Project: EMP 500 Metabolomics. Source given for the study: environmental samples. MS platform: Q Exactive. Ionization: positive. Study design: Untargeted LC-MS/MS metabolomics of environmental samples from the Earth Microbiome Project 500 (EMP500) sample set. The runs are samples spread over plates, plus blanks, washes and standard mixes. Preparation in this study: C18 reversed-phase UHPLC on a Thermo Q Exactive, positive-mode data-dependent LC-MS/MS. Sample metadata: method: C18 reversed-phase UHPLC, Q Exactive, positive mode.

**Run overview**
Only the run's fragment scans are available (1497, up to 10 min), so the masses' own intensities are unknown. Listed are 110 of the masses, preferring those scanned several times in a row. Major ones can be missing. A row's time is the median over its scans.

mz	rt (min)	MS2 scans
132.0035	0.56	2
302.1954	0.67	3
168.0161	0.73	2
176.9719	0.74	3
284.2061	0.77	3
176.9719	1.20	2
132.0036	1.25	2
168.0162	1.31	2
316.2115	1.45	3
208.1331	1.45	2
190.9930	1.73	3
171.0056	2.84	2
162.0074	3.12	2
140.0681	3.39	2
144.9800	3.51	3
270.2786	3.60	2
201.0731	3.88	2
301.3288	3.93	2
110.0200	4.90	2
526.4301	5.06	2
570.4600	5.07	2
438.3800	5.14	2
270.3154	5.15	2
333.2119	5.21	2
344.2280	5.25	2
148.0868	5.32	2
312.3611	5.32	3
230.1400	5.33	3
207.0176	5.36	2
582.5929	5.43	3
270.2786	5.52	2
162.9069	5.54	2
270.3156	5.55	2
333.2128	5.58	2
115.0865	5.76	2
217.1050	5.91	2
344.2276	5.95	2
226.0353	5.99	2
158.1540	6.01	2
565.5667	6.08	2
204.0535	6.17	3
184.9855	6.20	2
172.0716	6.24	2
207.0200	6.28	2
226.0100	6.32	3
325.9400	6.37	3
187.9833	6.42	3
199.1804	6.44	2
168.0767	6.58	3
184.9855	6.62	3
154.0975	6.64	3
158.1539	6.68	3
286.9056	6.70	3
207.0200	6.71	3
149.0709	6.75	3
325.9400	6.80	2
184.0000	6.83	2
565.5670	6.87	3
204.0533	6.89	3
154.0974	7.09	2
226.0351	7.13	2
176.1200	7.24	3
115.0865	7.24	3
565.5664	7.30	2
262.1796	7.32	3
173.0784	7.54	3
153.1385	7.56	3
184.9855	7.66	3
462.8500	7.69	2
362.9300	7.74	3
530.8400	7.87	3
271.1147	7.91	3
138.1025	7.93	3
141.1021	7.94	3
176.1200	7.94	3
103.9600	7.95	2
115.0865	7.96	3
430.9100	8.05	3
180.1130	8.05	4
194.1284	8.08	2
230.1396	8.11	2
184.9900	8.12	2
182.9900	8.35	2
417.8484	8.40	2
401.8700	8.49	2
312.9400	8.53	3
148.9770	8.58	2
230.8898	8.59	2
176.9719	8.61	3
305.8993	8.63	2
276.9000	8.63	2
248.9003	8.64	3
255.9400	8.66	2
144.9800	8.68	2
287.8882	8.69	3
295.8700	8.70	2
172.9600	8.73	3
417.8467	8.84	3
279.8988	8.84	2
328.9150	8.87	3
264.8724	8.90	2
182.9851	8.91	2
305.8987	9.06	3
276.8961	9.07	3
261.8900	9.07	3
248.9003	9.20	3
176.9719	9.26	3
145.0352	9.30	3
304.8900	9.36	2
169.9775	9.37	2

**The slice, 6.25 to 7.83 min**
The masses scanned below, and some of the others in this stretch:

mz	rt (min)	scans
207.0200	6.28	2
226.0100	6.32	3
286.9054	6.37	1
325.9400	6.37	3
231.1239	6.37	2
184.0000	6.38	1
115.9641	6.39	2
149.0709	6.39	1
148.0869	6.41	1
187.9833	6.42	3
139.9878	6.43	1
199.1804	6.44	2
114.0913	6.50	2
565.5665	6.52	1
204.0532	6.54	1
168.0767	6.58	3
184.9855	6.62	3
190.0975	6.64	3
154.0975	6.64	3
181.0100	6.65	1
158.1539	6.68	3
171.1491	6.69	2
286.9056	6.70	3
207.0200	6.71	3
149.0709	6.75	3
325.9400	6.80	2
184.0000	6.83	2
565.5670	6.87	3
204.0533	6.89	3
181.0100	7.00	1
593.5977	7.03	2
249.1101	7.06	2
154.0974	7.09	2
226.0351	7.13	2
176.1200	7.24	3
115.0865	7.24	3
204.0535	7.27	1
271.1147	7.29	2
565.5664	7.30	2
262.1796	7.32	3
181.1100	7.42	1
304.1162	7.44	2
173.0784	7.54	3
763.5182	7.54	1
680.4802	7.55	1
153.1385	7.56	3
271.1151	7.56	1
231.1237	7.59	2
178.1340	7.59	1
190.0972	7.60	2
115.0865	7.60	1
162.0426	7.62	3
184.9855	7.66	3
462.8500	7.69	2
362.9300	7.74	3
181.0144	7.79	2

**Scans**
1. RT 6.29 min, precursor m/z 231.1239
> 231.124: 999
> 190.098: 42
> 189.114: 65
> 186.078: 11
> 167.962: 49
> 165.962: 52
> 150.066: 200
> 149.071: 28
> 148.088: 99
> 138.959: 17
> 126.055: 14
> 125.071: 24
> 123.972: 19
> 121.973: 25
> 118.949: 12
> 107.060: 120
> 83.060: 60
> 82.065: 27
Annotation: Likely formula C12H14N4O ([M+H]+, ion C12H15N4O+).
Possible structures for C12H14N4O [M+H]+ (probability): Cc1cc(-n2c(C)nc(C)cc2=O)nc(C)n1 (in silico) (6%) | Cc1cc(N2N=C(C3CC3)CC2=O)nc(C)n1 (4%) | other (90%)
Peaks: 231.124 = precursor | 190.098 = C10H12N3O+ | 189.114 = C10H13N4+ | 150.066 = C7H8N3O+ | 149.071 = C8H9N2O+ | 148.088 = C8H10N3+ | 125.071 = C6H9N2O+ | 107.060 = C6H7N2+ | 83.060 = C4H7N2+ | 82.065 = C5H8N+

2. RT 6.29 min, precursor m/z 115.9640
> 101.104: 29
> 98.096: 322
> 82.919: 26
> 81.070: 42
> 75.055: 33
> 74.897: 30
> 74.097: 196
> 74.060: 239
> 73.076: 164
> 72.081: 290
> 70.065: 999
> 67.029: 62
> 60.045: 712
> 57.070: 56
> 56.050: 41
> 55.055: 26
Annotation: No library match. No confident formula.

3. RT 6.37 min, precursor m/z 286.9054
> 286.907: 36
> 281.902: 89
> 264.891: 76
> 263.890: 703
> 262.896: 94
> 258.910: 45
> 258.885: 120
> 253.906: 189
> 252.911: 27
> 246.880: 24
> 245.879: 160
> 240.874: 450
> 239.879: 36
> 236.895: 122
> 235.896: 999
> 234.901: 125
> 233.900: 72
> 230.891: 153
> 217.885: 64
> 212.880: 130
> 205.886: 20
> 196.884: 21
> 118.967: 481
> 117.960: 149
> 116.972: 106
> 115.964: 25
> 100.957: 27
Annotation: Likely inorganic or metal-containing ion.

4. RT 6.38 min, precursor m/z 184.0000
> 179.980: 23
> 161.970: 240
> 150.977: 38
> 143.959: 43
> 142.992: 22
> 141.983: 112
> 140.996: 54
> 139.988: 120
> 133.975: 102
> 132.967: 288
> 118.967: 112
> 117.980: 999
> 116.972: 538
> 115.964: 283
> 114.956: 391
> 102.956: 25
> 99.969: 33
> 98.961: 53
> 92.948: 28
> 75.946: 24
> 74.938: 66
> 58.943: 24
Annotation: Likely inorganic or metal-containing ion.

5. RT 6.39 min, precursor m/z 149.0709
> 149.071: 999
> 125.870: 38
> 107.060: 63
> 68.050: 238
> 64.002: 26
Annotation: Likely formula C8H8N2O ([M+H]+, ion C8H9N2O+).
Possible structures for C8H8N2O [M+H]+ (probability): 3-(1H-pyrrol-2-yl)-2H-oxazine, C1=CONC(c2ccc[nH]2)=C1 (28%) | 1-(6H-pyrrolo[3,4-c]pyrrol-5-yl)ethanone, CC(=O)N1C=C2C=NC=C2C1 (5%) | 4-oxo-4-(1H-pyrrol-3-yl)butanenitrile, N#CCCC(=O)c1cc[nH]c1 (3%) | 1-pyrrol-1-yl-3H-pyrrol-2-one, O=C1CC=CN1n1cccc1 (3%) | other (61%)
Peaks: 149.071 = precursor | 107.060 = C6H7N2+ | 68.050 = C4H6N+

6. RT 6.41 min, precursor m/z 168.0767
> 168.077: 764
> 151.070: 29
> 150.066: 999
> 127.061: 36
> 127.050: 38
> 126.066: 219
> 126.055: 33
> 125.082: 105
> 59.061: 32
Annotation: Likely formula C7H9N3O2 ([M+H]+, ion C7H10N3O2+).
Possible structures for C7H9N3O2 [M+H]+ (probability): N-(6-methoxypyrimidin-4-yl)acetamide, COc1cc(NC(C)=O)ncn1 (6%) | CC(=O)c1c(N)nc(C)[nH]c1=O (in silico) (4%) | N-(2-methyl-6-oxo-1H-pyrimidin-4-yl)acetamide, CC(=O)Nc1cc(=O)[nH]c(C)n1 (in silico) (3%) | other (87%)
Peaks: 168.077 = precursor | 150.066 = C7H8N3O+ | 126.066 = C5H8N3O+

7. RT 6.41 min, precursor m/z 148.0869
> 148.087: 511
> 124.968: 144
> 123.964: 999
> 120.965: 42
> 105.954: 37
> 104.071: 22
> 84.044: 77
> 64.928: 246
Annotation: The ion is C8H10N3+. A better scan would help confirm this. Much of the strong signal is not assigned to this ion.

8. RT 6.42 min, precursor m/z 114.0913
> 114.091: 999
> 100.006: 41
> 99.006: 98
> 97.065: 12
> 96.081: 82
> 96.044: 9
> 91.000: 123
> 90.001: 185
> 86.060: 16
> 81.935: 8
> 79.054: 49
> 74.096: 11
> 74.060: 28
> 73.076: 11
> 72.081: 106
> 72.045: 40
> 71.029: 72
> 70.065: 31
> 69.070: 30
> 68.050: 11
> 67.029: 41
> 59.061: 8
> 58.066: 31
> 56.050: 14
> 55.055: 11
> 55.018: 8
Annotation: Likely formula C6H11NO ([M+H]+, ion C6H12NO+).

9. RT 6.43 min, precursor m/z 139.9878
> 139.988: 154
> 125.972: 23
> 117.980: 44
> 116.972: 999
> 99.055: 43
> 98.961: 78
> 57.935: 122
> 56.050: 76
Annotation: Likely inorganic or metal-containing ion. A better scan would help confirm this.

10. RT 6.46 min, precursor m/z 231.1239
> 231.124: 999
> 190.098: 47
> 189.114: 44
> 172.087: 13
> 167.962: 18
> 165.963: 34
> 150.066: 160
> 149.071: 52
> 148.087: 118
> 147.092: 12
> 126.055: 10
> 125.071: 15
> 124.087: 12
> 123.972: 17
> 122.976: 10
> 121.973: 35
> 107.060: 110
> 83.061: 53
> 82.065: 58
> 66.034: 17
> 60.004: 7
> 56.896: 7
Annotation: Likely formula C12H14N4O ([M+H]+, ion C12H15N4O+).
Possible structures for C12H14N4O [M+H]+ (probability): Cc1cc(-n2c(C)nc(C)cc2=O)nc(C)n1 (in silico) (6%) | Cc1cc(N2N=C(C3CC3)CC2=O)nc(C)n1 (4%) | other (90%)
Peaks: 231.124 = precursor | 190.098 = C10H12N3O+ | 189.114 = C10H13N4+ | 172.087 = C10H10N3+ | 150.066 = C7H8N3O+ | 149.071 = C8H9N2O+ | 148.087 = C8H10N3+ | 147.092 = C9H11N2+ | 125.071 = C6H9N2O+ | 124.087 = C6H10N3+ | 107.060 = C6H7N2+ | 83.061 = C4H7N2+ | 82.065 = C5H8N+ | 66.034 = C4H4N+

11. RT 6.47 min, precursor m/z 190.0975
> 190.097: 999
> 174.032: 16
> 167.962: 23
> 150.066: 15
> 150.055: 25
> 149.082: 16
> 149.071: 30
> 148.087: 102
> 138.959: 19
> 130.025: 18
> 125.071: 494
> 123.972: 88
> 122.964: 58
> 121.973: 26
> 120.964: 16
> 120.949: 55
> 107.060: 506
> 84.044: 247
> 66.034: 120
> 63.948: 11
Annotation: Likely formula C10H11N3O ([M+H]+, ion C10H12N3O+).
Possible structures for C10H11N3O [M+H]+ (probability): Cc1cc(C)n2c(=O)cc(C)nc2n1 (in silico) (20%) | other (80%)
Peaks: 190.097 = precursor | 149.071 = C8H9N2O+ | 148.087 = C8H10N3+ | 125.071 = C6H9N2O+ | 107.060 = C6H7N2+ | 84.044 = C4H6NO+ | 66.034 = C4H4N+

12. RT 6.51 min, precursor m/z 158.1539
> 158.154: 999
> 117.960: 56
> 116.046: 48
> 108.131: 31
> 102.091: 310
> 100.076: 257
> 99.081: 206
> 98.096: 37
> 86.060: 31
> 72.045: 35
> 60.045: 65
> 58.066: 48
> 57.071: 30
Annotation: Likely formula C9H19NO ([M+H]+, ion C9H20NO+).
Possible structures for C9H19NO [M+H]+ (probability): N,N-dibutylformamide, CCCCN(C=O)CCCC (8%) | N-heptylacetamide, CCCCCCCNC(C)=O (5%) | 3-methyl-N-propylpentanamide, CCCNC(=O)CC(C)CC (5%) | other (82%)
Peaks: 158.154 = precursor | 102.091 = C5H12NO+ | 100.076 = C5H10NO+ | 99.081 = C6H11O+ | 98.096 = C6H12N+ | 86.060 = C4H8NO+ | 72.045 = C3H6NO+ | 60.045 = C2H6NO+ | 58.066 = C3H8N+ | 57.071 = C4H9+

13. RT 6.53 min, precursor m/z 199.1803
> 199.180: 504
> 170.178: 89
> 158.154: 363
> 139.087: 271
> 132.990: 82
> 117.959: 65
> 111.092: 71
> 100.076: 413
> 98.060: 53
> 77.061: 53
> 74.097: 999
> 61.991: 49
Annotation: The ion is C11H23N2O+.
Peaks: 199.180 = precursor | 158.154 = C9H20NO+ | 111.092 = C6H11N2+ | 100.076 = C5H10NO+ | 98.060 = C5H8NO+ | 74.097 = C4H12N+

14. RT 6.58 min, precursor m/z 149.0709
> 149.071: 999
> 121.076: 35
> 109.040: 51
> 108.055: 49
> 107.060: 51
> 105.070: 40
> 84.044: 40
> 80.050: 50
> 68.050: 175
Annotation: The ion is C8H9N2O+.
Peaks: 149.071 = precursor | 121.076 = C7H9N2+ | 109.040 = C5H5N2O+ | 107.060 = C6H7N2+ | 84.044 = C4H6NO+ | 80.050 = C5H6N+ | 68.050 = C4H6N+

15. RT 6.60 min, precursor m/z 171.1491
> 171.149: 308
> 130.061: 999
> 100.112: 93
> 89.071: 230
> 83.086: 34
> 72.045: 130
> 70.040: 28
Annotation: Likely formula C9H18N2O ([M+H]+, ion C9H19N2O+). Much of the strong signal is not assigned to this ion.

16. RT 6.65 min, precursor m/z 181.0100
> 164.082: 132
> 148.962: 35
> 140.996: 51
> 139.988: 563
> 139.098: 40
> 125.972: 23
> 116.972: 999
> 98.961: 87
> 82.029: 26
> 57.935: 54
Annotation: Likely inorganic or metal-containing ion. A better scan would help confirm this.

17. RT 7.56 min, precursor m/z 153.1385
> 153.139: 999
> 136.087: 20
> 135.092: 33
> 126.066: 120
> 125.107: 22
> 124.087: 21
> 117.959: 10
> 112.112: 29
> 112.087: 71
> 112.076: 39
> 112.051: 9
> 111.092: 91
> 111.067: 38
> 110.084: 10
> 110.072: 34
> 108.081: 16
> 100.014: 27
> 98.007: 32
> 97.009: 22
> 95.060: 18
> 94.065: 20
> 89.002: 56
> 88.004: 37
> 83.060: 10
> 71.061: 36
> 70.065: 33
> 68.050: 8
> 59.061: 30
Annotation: Ion formula probably C9H17N2+.

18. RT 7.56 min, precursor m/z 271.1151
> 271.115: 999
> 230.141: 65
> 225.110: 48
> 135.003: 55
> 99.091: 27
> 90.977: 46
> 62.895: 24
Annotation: Likely inorganic or metal-containing ion. A better scan would help confirm this.

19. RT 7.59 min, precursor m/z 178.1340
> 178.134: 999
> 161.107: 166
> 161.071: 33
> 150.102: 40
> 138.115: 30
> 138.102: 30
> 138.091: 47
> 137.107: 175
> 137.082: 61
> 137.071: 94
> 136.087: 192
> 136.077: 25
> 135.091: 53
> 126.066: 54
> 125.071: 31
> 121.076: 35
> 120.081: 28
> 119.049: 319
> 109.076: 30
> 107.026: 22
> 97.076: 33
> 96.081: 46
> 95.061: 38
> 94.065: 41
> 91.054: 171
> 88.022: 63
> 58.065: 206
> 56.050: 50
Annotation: Ion formula probably C10H16N3+. A better scan would help confirm this.
Peaks: 178.134 = precursor | 161.107 = C10H13N2+ | 150.102 = C8H12N3+ | 138.102 = C7H12N3+ | 137.107 = C8H13N2+ | 136.087 = C7H10N3+ | 135.091 = C8H11N2+ | 121.076 = C7H9N2+ | 120.081 = C8H10N+ | 109.076 = C6H9N2+ | 97.076 = C5H9N2+ | 96.081 = C6H10N+ | 95.061 = C5H7N2+ | 94.065 = C6H8N+ | 91.054 = C7H7+ | 58.065 = C3H8N+ | 56.050 = C3H6N+

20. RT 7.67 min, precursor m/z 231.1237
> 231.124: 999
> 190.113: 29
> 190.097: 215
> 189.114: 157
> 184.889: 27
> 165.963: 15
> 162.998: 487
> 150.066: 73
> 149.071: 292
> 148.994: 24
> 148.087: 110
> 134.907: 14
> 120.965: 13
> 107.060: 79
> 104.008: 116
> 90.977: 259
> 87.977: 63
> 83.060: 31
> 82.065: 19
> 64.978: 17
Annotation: The ion is C12H15N4O+. A better scan would help confirm this.
Peaks: 231.124 = precursor | 190.097 = C10H12N3O+ | 189.114 = C10H13N4+ | 150.066 = C7H8N3O+ | 149.071 = C8H9N2O+ | 148.087 = C8H10N3+ | 107.060 = C6H7N2+ | 83.060 = C4H7N2+

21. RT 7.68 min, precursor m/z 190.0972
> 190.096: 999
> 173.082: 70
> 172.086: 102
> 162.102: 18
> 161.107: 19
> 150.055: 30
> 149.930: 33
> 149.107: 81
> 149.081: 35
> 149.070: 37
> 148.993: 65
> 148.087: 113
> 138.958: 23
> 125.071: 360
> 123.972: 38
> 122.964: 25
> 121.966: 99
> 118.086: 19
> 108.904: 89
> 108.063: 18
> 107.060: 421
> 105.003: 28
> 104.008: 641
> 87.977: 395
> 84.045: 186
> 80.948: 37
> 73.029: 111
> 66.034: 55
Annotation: Ion formula probably C10H12N3O+.

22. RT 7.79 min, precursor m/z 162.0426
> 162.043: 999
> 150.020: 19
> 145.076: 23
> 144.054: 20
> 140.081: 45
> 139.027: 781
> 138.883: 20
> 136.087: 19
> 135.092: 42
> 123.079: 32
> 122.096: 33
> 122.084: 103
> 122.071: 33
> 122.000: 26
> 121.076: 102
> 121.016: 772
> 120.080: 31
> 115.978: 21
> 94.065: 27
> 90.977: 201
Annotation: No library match. No confident formula.

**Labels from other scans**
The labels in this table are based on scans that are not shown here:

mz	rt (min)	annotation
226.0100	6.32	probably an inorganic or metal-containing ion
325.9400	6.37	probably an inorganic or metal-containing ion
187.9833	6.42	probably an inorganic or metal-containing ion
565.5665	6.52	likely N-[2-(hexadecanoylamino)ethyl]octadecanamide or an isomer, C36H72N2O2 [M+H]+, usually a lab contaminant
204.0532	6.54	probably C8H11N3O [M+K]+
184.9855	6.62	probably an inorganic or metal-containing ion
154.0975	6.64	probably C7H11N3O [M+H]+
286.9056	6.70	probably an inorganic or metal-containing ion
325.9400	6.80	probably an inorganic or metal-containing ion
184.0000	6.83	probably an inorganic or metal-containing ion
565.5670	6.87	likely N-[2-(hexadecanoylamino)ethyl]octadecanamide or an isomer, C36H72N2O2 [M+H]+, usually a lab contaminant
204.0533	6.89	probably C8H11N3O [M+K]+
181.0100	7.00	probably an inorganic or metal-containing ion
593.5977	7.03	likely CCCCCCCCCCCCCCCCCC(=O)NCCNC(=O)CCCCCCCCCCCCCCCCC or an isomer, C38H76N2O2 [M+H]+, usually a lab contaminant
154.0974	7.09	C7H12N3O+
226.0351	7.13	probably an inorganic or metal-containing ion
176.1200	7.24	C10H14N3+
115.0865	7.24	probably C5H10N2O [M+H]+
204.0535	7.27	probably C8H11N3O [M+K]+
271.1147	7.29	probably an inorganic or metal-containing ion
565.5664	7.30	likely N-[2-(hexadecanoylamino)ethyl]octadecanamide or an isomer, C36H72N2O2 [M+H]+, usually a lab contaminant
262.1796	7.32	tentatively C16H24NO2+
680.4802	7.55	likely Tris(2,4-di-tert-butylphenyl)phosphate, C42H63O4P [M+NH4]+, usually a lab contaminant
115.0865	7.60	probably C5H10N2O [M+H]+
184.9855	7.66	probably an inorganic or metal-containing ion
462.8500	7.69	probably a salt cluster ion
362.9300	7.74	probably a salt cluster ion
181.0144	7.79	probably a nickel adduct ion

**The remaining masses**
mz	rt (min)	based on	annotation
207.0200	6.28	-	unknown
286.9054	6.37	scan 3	probably an inorganic or metal-containing ion
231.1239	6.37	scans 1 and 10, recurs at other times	probably C12H14N4O [M+H]+ (perhaps background, or a peak's tail)
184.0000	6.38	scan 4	probably an inorganic or metal-containing ion
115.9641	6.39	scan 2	unknown
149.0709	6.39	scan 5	probably C8H8N2O [M+H]+
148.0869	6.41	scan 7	probably C8H10N3+ (the spectrum may be mixed)
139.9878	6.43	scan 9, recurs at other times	probably an inorganic or metal-containing ion (perhaps background, or a peak's tail)
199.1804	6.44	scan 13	C11H23N2O+
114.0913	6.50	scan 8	probably C6H11NO [M+H]+
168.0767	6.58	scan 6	probably C7H9N3O2 [M+H]+
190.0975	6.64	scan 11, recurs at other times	probably C10H11N3O [M+H]+ (perhaps background, or a peak's tail)
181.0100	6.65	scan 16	probably an inorganic or metal-containing ion
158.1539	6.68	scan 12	probably C9H19NO [M+H]+
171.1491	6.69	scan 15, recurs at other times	probably C9H18N2O [M+H]+ (the spectrum may be mixed) (perhaps background, or a peak's tail)
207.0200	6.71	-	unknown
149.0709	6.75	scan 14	C8H9N2O+
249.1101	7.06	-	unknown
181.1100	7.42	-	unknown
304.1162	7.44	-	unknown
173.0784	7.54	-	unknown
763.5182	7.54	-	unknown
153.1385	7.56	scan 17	tentatively C9H17N2+
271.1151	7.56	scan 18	probably an inorganic or metal-containing ion
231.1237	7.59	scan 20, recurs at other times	probably C12H15N4O+ (perhaps background, or a peak's tail)
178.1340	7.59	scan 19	tentatively C10H16N3+
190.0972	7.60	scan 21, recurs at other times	tentatively C10H12N3O+ (perhaps background, or a peak's tail)
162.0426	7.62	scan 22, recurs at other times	unknown (perhaps background, or a peak's tail)